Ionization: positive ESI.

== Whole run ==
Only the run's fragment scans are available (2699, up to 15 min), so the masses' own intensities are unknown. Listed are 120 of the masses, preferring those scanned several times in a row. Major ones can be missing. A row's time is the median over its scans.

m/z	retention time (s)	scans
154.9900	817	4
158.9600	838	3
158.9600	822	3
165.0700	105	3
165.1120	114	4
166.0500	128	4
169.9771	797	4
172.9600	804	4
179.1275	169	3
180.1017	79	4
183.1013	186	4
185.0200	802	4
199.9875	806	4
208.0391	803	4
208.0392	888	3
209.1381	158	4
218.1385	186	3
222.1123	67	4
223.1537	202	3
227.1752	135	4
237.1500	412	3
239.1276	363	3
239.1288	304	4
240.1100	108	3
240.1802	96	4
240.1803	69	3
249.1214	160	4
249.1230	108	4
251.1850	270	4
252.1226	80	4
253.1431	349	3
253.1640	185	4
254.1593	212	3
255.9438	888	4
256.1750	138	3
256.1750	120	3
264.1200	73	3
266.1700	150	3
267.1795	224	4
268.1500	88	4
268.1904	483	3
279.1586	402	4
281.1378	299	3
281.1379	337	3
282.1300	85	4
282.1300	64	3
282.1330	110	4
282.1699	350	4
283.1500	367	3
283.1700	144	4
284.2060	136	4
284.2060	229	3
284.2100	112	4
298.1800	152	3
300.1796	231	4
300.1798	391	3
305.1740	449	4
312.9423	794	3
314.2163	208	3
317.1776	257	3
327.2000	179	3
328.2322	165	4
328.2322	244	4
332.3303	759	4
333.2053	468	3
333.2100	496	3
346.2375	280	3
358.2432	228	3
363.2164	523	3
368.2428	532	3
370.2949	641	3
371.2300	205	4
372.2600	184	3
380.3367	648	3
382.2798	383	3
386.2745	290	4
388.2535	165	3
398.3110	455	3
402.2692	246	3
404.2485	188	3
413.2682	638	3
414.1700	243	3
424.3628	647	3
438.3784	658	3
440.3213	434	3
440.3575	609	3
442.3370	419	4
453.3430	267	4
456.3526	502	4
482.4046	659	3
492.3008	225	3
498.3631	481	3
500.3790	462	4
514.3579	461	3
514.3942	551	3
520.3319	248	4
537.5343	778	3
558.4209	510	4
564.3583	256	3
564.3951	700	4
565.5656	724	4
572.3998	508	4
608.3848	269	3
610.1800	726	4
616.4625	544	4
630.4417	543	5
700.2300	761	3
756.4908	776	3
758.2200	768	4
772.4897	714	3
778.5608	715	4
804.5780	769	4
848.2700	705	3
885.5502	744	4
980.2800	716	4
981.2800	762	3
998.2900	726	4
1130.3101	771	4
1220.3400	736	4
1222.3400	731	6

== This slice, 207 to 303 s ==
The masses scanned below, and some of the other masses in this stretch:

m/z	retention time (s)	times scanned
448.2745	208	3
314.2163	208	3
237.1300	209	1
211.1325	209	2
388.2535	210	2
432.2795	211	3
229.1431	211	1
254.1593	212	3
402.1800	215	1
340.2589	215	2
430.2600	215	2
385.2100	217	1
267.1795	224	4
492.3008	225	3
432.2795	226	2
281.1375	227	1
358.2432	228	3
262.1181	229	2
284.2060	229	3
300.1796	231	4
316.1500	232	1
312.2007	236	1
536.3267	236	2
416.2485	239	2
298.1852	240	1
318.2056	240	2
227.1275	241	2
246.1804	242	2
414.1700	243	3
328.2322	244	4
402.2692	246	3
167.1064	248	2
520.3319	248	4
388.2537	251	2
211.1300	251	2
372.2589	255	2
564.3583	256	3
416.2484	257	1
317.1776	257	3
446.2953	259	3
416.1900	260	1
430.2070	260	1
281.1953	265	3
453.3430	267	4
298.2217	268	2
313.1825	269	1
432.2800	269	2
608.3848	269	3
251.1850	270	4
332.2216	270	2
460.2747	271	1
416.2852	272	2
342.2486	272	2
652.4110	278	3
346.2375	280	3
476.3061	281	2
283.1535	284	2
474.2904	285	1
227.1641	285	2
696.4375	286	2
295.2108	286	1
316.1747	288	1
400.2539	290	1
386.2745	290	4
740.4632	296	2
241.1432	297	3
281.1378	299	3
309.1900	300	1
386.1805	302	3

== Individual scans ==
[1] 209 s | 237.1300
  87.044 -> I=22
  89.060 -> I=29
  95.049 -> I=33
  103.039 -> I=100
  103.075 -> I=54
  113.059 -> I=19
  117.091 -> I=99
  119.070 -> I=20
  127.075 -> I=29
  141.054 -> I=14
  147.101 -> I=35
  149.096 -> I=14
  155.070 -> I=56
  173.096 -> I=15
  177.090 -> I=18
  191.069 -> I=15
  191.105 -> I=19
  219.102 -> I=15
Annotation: By mass alone: 149.096 C10H13O+, 95.049 C6H7O+. No formula scored well. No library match.

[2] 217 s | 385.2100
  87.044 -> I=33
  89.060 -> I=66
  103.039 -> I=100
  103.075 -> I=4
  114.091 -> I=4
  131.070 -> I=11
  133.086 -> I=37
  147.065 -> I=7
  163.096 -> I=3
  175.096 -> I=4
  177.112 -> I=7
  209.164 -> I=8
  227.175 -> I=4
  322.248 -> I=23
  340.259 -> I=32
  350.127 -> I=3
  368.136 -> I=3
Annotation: By mass alone: 147.065 C6H11O4+, 131.070 C6H11O3+, 103.039 C4H7O3+, 89.060 C4H9O2+, 87.044 C4H7O2+. Possible markers: 89.060 (polyethylene glycol unit). No formula scored well. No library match.

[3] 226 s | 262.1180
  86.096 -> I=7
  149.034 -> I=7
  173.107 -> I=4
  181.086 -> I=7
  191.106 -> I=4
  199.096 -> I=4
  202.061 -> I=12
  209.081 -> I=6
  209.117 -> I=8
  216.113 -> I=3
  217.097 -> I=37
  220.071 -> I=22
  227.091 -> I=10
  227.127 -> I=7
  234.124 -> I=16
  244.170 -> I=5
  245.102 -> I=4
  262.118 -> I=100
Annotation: [M+H]+ of C13H15N3O3: Imazapyr, CC(C)C1(C)NC(c2ncccc2C(=O)O)=NC1=O.
Peaks:
  86.096 = C5H12N+
  149.034 = C7H5N2O2+
  173.107 = C11H13N2+
  181.086 = C10H13O3+
  191.106 = C12H15O2+
  202.061 = C10H8N3O2+
  216.113 = C12H14N3O+
  217.097 = C12H13N2O2+
  220.071 = C10H10N3O3+
  234.124 = C12H16N3O2+
  262.118 = C13H16N3O3+ (precursor)
Candidates for C13H15N3O3 [M+H]+, with the chance of each:
  97% Imazapyr, CC(C)C1(C)NC(c2ncccc2C(=O)O)=NC1=O
  3% other

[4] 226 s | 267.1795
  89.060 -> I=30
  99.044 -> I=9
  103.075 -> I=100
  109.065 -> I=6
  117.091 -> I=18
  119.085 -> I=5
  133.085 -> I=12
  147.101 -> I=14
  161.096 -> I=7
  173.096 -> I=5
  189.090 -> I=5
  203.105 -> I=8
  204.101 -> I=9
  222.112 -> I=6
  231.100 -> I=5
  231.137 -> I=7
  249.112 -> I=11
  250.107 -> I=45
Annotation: Ion C12H27O6+, likely [M+H]+ of C12H26O6; structure open. Likely class: Organooxygen compounds.
Peaks:
  89.060 = C4H9O2+
  99.044 = C5H7O2+
  103.075 = C5H11O2+
  109.065 = C7H9O+
  117.091 = C6H13O2+
  119.085 = C9H11+
  147.101 = C7H15O3+
Candidates for C12H26O6 [M+H]+, with the chance of each:
  29% 2,5,8,11,14,17-Hexaoxaoctadecane, COCCOCCOCCOCCOCCOC
  71% other

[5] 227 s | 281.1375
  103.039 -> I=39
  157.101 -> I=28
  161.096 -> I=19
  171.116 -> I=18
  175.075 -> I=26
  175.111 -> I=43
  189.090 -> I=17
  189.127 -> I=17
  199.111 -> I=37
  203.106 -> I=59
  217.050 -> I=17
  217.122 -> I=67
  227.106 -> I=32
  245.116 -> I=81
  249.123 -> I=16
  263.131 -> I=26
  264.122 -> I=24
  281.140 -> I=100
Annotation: Level 3: C15H20O5 | [M+H]+ | Artemisitene or isomer | C=C1C(=O)OC2OC3(C)CCC4C(C)CCC1C24OO3.
Peaks:
  157.101 = C12H13+
  161.096 = C11H13O+
  171.116 = C13H15+
  175.075 = C11H11O2+
  175.111 = C12H15O+
  189.127 = C13H17O+
  199.111 = C14H15O+
  203.106 = C13H15O2+
  217.122 = C14H17O2+
  227.106 = C15H15O2+
  245.116 = C15H17O3+
  281.140 = C15H21O5+ (precursor)

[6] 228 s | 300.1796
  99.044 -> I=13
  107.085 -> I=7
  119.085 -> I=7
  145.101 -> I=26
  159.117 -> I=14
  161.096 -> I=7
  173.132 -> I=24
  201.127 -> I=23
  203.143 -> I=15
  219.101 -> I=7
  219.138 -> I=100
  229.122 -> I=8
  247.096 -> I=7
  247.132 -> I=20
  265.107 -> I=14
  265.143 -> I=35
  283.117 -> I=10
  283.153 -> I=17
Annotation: Ion formula C15H26NO5+; adduct and structure open.
Peaks:
  99.044 = C5H7O2+
  107.085 = C8H11+
  119.085 = C9H11+
  161.096 = C11H13O+
  173.132 = C13H17+
  201.127 = C14H17O+
  203.143 = C14H19O+
  219.101 = C13H15O3+
  219.138 = C14H19O2+
  229.122 = C15H17O2+
  247.132 = C15H19O3+
  265.143 = C15H21O4+
  283.153 = C15H23O5+

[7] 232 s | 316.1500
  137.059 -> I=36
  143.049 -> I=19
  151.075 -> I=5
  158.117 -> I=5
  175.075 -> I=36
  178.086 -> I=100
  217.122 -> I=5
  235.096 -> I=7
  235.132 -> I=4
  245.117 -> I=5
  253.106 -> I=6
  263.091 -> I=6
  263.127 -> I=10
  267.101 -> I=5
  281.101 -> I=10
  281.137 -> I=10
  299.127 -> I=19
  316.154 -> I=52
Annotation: Ranked ion formulas (unconfirmed): C13H22N3O6+ 0.94. If right, neutral C13H21N3O6, [M+H]+. Under C13H22N3O6+: fragments: 178.086 C10H12NO2+, 175.075 C11H11O2+, 158.117 C8H16NO2+, 151.075 C9H11O2+, 143.049 C10H7O+, 137.059 C8H9O2+. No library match.

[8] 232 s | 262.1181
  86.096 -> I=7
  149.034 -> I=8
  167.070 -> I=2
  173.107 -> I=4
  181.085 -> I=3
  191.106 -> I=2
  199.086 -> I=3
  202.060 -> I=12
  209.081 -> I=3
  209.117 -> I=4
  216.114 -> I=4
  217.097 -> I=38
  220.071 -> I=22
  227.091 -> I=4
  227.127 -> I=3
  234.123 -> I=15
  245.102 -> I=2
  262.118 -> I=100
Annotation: [M+H]+ of C13H15N3O3. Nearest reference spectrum Imazapyr, CC(C)C1(C)N=C(c2ncccc2C(=O)O)NC1=O; the fit is partial, so an isomer is as likely.
Peaks:
  86.096 = C5H12N+
  149.034 = C7H5N2O2+
  173.107 = C11H13N2+
  199.086 = C12H11N2O+
  202.060 = C10H8N3O2+
  217.097 = C12H13N2O2+
  220.071 = C10H10N3O3+
  234.123 = C12H16N3O2+
  262.118 = C13H16N3O3+ (precursor)

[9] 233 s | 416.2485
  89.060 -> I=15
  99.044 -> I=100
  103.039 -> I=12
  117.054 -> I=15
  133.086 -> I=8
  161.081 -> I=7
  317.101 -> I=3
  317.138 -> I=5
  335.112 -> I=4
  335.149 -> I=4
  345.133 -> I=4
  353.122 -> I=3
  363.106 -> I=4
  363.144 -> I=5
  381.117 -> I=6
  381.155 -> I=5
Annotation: Ion C17H38NO10+, likely [M+NH4]+ of C17H34O10; structure open.
Peaks:
  89.060 = C4H9O2+
  99.044 = C5H7O2+
  103.039 = C4H7O3+
  117.054 = C5H9O3+
  161.081 = C7H13O4+

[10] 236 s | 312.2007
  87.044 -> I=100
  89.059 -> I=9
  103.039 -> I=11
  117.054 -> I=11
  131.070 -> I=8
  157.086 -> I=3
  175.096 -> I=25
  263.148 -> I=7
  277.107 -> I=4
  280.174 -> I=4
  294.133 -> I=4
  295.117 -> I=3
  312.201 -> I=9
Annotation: Ion C13H30NO7+, likely [M+NH4]+ of C13H26O7; structure open. Likely class: Organooxygen compounds.
Peaks:
  87.044 = C4H7O2+
  89.059 = C4H9O2+
  103.039 = C4H7O3+
  117.054 = C5H9O3+
  131.070 = C6H11O3+
  263.148 = C12H23O6+
  312.201 = C13H30NO7+ (precursor)
Candidates for C13H26O7 [M+NH4]+, with the chance of each:
  18% COCCOCCOCCOCCOCCOC(C)=O
  7% 2-methoxy-1,4,7,10,13,16-hexaoxacyclooctadecane, COC1COCCOCCOCCOCCOCCO1
  3% COCCOCCOCCOCCOCCOCC=O
  72% other

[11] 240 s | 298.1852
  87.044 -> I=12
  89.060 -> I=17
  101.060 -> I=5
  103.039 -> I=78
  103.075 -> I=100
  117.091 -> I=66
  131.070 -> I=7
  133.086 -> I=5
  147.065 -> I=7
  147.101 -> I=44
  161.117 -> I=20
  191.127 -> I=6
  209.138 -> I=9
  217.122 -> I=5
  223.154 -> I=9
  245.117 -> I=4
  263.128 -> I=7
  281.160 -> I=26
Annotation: Ion C12H28NO7+, likely [M+NH4]+ of C12H24O7; structure open.
Peaks:
  87.044 = C4H7O2+
  89.060 = C4H9O2+
  101.060 = C5H9O2+
  103.039 = C4H7O3+
  103.075 = C5H11O2+
  117.091 = C6H13O2+
  131.070 = C6H11O3+
  147.065 = C6H11O4+
  147.101 = C7H15O3+
  161.117 = C8H17O3+
  191.127 = C9H19O4+
  209.138 = C9H21O5+
  223.154 = C10H23O5+
  281.160 = C12H25O7+

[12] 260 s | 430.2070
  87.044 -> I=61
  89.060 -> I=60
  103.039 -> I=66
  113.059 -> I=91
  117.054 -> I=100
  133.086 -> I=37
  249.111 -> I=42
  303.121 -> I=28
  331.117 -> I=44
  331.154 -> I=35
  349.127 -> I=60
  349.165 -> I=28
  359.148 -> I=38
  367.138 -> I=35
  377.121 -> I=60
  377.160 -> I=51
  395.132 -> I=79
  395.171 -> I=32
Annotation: Ion formula probably C20H32NO9+. This ion alone may not settle the call.
Peaks:
  87.044 = C4H7O2+
  89.060 = C4H9O2+
  103.039 = C4H7O3+
  113.059 = C6H9O2+
  117.054 = C5H9O3+
  249.111 = C14H17O4+
  303.121 = C17H19O5+
  331.117 = C18H19O6+
  331.154 = C19H23O5+
  349.127 = C18H21O7+
  349.165 = C19H25O6+
  359.148 = C20H23O6+
  367.138 = C18H23O8+
  377.160 = C20H25O7+

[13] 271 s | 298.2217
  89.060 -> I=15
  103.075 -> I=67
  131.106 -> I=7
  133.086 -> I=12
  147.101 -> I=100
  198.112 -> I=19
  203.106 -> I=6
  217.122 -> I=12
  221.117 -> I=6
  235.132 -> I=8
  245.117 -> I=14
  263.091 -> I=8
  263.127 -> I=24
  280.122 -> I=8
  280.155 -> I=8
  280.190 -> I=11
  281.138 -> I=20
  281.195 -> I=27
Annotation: Losses from the precursor: NH3 to 281.195. By mass alone: 89.060 C4H9O2+. No formula scored well. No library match.

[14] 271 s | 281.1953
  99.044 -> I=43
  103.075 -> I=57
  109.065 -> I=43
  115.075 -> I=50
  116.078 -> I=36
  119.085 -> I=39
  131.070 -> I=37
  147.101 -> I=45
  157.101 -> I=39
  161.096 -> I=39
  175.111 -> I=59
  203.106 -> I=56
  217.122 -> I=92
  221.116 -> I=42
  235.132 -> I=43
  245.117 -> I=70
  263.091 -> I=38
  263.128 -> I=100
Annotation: Ion formula probably C13H29O6+.

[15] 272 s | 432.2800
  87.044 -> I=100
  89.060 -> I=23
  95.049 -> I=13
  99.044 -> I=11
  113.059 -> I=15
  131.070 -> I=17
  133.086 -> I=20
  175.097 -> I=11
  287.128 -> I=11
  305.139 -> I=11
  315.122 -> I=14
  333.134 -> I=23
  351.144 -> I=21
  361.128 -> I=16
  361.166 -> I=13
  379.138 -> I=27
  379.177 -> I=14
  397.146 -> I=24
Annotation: Likely Nonaethylene glycol, OCCOCCOCCOCCOCCOCCOCCOCCOCCO or a close isomer (C18H38O10, [M+NH4]+).
Peaks:
  87.044 = C4H7O2+
  89.060 = C4H9O2+
  95.049 = C6H7O+
  99.044 = C5H7O2+
  113.059 = C6H9O2+
  131.070 = C6H11O3+
  175.097 = C8H15O4+
Candidates for C18H38O10 [M+NH4]+, with the chance of each:
  30% Nonaethylene glycol, OCCOCCOCCOCCOCCOCCOCCOCCOCCO
  70% other

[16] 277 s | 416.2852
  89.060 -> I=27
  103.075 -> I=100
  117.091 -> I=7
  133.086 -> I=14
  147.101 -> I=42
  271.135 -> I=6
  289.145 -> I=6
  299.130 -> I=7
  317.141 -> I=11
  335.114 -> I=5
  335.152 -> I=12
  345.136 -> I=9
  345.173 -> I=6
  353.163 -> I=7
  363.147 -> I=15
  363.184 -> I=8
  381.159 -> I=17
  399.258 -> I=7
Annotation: Tentatively COCCOCCOCCOCCOCCOCCOCCOCCOC or a related isomer (C18H38O9, [M+NH4]+).
Peaks:
  89.060 = C4H9O2+
  103.075 = C5H11O2+
  117.091 = C6H13O2+
  147.101 = C7H15O3+
  399.258 = C18H39O9+
Candidates for C18H38O9 [M+NH4]+, with the chance of each:
  27% COCCOCCOCCOCCOCCOCCOCCOCCOC
  73% other

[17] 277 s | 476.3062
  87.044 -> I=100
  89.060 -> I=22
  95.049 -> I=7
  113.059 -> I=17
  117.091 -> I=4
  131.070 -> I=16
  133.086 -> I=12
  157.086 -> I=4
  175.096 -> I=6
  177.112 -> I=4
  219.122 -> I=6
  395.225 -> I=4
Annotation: [M+NH4]+ of C20H42O11, probably decaethylene glycol, OCCOCCOCCOCCOCCOCCOCCOCCOCCOCCO. Likely class: Organooxygen compounds.
Peaks:
  87.044 = C4H7O2+
  89.060 = C4H9O2+ from *CCOCCO
  95.049 = C6H7O+
  113.059 = C6H9O2+
  131.070 = C6H11O3+
  175.096 = C8H15O4+
  177.112 = C8H17O4+ from *CCOCCOCCOCCO
  219.122 = C10H19O5+
Candidates for C20H42O11 [M+NH4]+, with the chance of each:
  73% decaethylene glycol, OCCOCCOCCOCCOCCOCCOCCOCCOCCOCCO
  3% COC(COCCOCCOCCOCCOCCOCCOCCOCCO)OC
  24% other

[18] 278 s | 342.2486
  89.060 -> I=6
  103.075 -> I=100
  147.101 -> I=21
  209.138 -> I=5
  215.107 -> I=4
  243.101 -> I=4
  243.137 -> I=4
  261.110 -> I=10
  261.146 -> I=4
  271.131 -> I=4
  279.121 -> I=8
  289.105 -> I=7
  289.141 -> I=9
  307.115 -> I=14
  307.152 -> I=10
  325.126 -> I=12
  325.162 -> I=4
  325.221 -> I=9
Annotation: Tentatively CCOCCOCCOCCOCCOCCOCCOC or a related isomer (C15H32O7, [M+NH4]+). Likely class: Organooxygen compounds.
Peaks:
  89.060 = C4H9O2+
  103.075 = C5H11O2+
  147.101 = C7H15O3+
  209.138 = C9H21O5+
  325.221 = C15H33O7+
Candidates for C15H32O7 [M+NH4]+, with the chance of each:
  41% CCOCCOCCOCCOCCOCCOCCOC
  59% other

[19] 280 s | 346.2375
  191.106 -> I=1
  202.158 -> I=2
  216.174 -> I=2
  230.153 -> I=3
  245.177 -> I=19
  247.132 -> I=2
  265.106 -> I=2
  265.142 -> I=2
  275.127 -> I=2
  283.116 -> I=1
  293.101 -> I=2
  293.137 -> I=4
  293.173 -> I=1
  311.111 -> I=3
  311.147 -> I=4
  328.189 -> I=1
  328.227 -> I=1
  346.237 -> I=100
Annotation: Ion formula probably C21H32NO3+. A better scan would help confirm this.
Peaks:
  191.106 = C12H15O2+
  202.158 = C14H20N+
  216.174 = C15H22N+
  230.153 = C15H20NO+
  245.177 = C16H23NO+•
  247.132 = C15H19O3+
  328.227 = C21H30NO2+
  346.237 = C21H32NO3+ (precursor)

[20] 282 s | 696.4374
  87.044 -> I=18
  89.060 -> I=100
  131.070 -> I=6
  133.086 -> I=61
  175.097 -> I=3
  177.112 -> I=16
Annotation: [M+NH4]+ of C30H62O16, probably HO-PEG15-OH, OCCOCCOCCOCCOCCOCCOCCOCCOCCOCCOCCOCCOCCOCCOCCO. Likely class: Organooxygen compounds.
Peaks:
  87.044 = C4H7O2+
  89.060 = C4H9O2+ from *CCOCCO
  131.070 = C6H11O3+
  177.112 = C8H17O4+ from *CCOCCOCCOCCO
Candidates for C30H62O16 [M+NH4]+, with the chance of each:
  89% HO-PEG15-OH, OCCOCCOCCOCCOCCOCCOCCOCCOCCOCCOCCOCCOCCOCCOCCO
  11% other

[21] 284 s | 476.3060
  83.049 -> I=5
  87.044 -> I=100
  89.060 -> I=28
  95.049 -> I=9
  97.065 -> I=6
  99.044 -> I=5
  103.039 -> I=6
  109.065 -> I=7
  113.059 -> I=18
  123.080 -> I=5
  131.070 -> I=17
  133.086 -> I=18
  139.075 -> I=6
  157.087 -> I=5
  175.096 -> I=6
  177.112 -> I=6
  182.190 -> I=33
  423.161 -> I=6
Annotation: Ion formula C20H46NO11+; adduct and structure open.
Peaks:
  83.049 = C5H7O+
  87.044 = C4H7O2+
  89.060 = C4H9O2+
  95.049 = C6H7O+
  97.065 = C6H9O+
  99.044 = C5H7O2+
  103.039 = C4H7O3+
  109.065 = C7H9O+
  113.059 = C6H9O2+
  123.080 = C8H11O+
  131.070 = C6H11O3+
  139.075 = C8H11O2+
  175.096 = C8H15O4+
  177.112 = C8H17O4+
  182.190 = C12H24N+

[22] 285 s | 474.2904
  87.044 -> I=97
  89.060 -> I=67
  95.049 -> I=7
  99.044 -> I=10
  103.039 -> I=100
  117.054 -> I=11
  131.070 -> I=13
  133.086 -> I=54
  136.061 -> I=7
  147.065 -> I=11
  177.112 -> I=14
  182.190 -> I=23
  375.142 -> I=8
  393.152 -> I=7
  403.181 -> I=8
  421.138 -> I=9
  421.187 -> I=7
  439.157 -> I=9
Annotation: Ion formula C20H44NO11+; adduct and structure open.
Peaks:
  87.044 = C4H7O2+
  89.060 = C4H9O2+
  95.049 = C6H7O+
  99.044 = C5H7O2+
  103.039 = C4H7O3+
  117.054 = C5H9O3+
  131.070 = C6H11O3+
  147.065 = C6H11O4+
  177.112 = C8H17O4+
  182.190 = C12H24N+

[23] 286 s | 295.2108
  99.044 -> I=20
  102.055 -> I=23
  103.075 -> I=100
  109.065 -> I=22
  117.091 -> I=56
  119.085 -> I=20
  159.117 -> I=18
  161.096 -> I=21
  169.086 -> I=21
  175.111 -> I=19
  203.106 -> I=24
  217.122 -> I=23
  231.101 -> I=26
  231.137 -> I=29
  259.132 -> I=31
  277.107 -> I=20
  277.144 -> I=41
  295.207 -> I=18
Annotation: Ion C14H31O6+, likely [M+H]+ of C14H30O6; structure open.
Peaks:
  99.044 = C5H7O2+
  103.075 = C5H11O2+
  109.065 = C7H9O+
  117.091 = C6H13O2+
  119.085 = C9H11+
  161.096 = C11H13O+

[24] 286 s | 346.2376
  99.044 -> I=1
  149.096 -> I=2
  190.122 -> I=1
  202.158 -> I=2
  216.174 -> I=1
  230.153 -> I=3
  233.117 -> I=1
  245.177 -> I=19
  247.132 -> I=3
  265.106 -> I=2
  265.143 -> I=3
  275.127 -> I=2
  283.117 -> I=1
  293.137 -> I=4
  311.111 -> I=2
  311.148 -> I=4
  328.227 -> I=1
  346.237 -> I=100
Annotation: Ion formula probably C21H32NO3+. A better scan would help confirm this.
Peaks:
  99.044 = C5H7O2+
  149.096 = C10H13O+
  190.122 = C12H16NO+
  202.158 = C14H20N+
  216.174 = C15H22N+
  230.153 = C15H20NO+
  233.117 = C14H17O3+
  245.177 = C16H23NO+•
  247.132 = C15H19O3+
  328.227 = C21H30NO2+
  346.237 = C21H32NO3+ (precursor)

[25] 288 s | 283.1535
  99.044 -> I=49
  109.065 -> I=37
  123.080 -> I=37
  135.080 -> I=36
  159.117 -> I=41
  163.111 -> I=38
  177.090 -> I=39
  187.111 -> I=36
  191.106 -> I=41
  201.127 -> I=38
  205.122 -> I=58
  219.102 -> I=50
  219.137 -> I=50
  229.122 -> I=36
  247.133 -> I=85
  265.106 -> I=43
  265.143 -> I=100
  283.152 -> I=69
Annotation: Ion C15H23O5+, likely [M+H]+ of C15H22O5; structure open.
Peaks:
  99.044 = C5H7O2+
  109.065 = C7H9O+
  123.080 = C8H11O+
  135.080 = C9H11O+
  163.111 = C11H15O+
  177.090 = C11H13O2+
  187.111 = C13H15O+
  191.106 = C12H15O2+
  201.127 = C14H17O+
  205.122 = C13H17O2+
  219.102 = C13H15O3+
  219.137 = C14H19O2+
  229.122 = C15H17O2+
  247.133 = C15H19O3+
  265.143 = C15H21O4+
  283.152 = C15H23O5+ (precursor)

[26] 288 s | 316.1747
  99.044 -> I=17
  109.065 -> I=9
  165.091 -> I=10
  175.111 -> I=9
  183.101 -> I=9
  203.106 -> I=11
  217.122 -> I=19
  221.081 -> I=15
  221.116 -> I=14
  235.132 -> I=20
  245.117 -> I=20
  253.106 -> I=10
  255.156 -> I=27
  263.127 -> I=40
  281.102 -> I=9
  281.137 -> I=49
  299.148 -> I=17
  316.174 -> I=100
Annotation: Ion C15H26NO6+, likely [M+NH4]+ of C15H22O6; structure open.
Peaks:
  99.044 = C5H7O2+
  109.065 = C7H9O+
  165.091 = C10H13O2+
  175.111 = C12H15O+
  183.101 = C10H15O3+
  203.106 = C13H15O2+
  217.122 = C14H17O2+
  221.081 = C12H13O4+
  221.116 = C13H17O3+
  235.132 = C14H19O3+
  245.117 = C15H17O3+
  253.106 = C13H17O5+
  263.127 = C15H19O4+
  281.137 = C15H21O5+
  299.148 = C15H23O6+
  316.174 = C15H26NO6+ (precursor)

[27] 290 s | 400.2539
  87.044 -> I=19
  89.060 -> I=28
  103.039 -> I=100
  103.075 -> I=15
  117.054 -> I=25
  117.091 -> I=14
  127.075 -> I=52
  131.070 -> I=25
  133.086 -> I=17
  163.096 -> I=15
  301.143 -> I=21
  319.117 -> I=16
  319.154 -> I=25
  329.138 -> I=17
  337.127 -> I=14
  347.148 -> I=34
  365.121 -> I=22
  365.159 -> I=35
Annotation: Ion C17H38NO9+, likely [M+NH4]+ of C17H34O9; structure open.
Peaks:
  87.044 = C4H7O2+
  89.060 = C4H9O2+
  103.039 = C4H7O3+
  103.075 = C5H11O2+
  117.054 = C5H9O3+
  117.091 = C6H13O2+
  127.075 = C7H11O2+
  131.070 = C6H11O3+
  163.096 = C7H15O4+
Candidates for C17H34O9 [M+NH4]+, with the chance of each:
  32% CCOC(=O)CCOCCOCCOCCOCCOCCOCCO
  68% other

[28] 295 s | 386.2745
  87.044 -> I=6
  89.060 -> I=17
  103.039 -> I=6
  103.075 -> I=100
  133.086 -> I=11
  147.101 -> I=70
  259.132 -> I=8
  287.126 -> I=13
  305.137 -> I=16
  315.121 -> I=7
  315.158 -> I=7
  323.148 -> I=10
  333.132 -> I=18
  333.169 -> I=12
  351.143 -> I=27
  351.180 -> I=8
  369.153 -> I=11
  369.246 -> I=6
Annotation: Ion C17H40NO8+, likely [M+NH4]+ of C17H36O8; structure open. Likely class: Organooxygen compounds.
Peaks:
  87.044 = C4H7O2+
  89.060 = C4H9O2+
  103.039 = C4H7O3+
  103.075 = C5H11O2+
  147.101 = C7H15O3+
Candidates for C17H36O8 [M+NH4]+, with the chance of each:
  9% CCOCCOCCOCCOCCOCCOCCOCCOC
  8% 1,3-bis[2-[2-(2-methoxyethoxy)ethoxy]ethoxy]propane, COCCOCCOCCOCCCOCCOCCOCCOC
  83% other

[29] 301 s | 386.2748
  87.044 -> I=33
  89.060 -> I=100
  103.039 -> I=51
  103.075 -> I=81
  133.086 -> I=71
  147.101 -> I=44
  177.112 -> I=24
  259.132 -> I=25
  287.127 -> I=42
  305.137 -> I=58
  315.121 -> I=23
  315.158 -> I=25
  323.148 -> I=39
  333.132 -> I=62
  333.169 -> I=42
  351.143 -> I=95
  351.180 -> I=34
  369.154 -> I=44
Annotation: Ion C17H40NO8+, likely [M+NH4]+ of C17H36O8; structure open. Much of the strong signal is not assigned to this ion.

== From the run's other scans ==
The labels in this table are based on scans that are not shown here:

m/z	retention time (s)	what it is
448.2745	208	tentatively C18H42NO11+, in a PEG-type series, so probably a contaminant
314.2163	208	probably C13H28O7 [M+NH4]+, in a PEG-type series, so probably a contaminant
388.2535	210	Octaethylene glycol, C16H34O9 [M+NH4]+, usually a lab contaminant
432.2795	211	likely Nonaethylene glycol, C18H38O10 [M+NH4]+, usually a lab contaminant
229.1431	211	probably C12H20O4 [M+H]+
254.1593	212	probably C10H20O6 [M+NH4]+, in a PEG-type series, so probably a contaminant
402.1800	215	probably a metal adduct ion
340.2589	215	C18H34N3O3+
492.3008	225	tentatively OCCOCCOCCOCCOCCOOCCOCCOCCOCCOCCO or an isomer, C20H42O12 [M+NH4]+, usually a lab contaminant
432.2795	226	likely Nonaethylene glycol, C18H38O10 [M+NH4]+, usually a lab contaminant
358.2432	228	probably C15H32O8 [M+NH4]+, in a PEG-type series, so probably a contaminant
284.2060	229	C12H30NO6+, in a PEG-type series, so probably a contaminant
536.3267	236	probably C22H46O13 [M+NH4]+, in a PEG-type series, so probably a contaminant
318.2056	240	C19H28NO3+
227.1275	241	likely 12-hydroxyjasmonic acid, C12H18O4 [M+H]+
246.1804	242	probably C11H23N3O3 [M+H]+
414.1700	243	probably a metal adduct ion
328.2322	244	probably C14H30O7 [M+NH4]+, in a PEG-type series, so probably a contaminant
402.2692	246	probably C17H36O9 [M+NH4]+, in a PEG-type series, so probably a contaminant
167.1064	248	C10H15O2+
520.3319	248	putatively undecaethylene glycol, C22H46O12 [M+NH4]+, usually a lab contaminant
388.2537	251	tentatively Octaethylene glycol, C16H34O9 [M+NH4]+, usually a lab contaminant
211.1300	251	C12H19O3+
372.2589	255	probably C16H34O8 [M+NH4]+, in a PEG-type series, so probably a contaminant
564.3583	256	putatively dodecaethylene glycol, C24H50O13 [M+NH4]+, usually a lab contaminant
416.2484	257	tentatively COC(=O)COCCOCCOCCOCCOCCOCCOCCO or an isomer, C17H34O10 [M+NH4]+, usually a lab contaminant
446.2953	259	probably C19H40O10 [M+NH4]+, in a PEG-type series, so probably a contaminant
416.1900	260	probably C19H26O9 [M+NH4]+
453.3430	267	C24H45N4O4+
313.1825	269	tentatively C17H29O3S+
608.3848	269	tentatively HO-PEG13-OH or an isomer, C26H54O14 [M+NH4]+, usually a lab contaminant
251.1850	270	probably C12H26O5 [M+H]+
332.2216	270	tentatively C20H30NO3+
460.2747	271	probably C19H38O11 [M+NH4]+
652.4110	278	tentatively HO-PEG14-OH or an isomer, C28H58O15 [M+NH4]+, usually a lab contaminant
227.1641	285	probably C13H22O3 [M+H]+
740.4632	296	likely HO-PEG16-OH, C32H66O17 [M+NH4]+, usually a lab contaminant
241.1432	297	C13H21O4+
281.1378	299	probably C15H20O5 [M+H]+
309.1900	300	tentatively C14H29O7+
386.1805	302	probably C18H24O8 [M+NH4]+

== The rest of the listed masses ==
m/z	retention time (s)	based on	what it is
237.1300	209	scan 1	unknown
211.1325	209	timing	probably [M+H-H2O]+ of the molecule that gives 229.1431 (C12H20O4)
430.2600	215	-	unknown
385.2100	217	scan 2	unknown
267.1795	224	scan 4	probably C12H26O6 [M+H]+
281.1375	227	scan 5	tentatively Artemisitene or an isomer, C15H20O5 [M+H]+
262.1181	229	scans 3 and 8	Imazapyr, C13H15N3O3 [M+H]+
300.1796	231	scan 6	C15H26NO5+
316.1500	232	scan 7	unknown
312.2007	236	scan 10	probably C13H26O7 [M+NH4]+
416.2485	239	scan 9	probably C17H34O10 [M+NH4]+
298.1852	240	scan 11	probably C12H24O7 [M+NH4]+, in a PEG-type series, so probably a contaminant
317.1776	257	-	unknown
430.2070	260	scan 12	tentatively C20H32NO9+
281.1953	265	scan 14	tentatively C13H29O6+
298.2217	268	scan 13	unknown
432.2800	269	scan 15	likely Nonaethylene glycol or an isomer, C18H38O10 [M+NH4]+, usually a lab contaminant
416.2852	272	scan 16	tentatively COCCOCCOCCOCCOCCOCCOCCOCCOC or an isomer, C18H38O9 [M+NH4]+, usually a lab contaminant
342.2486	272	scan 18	tentatively CCOCCOCCOCCOCCOCCOCCOC or an isomer, C15H32O7 [M+NH4]+, usually a lab contaminant
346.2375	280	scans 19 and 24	tentatively C21H32NO3+
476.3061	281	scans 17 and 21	likely decaethylene glycol, C20H42O11 [M+NH4]+, usually a lab contaminant
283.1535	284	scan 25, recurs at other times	probably C15H22O5 [M+H]+ (perhaps background, or a peak's tail)
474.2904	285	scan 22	C20H44NO11+, in a PEG-type series, so probably a contaminant
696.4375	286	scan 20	likely HO-PEG15-OH, C30H62O16 [M+NH4]+, usually a lab contaminant
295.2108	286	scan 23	probably C14H30O6 [M+H]+
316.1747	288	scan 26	probably C15H22O6 [M+NH4]+
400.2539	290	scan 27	probably C17H34O9 [M+NH4]+
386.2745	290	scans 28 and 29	probably C17H36O8 [M+NH4]+

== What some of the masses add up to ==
- At 211 s, 2 masses probably come from one molecule, C12H20O4: 229.1431 [M+H]+ and 211.1325 [M+H-H2O]+.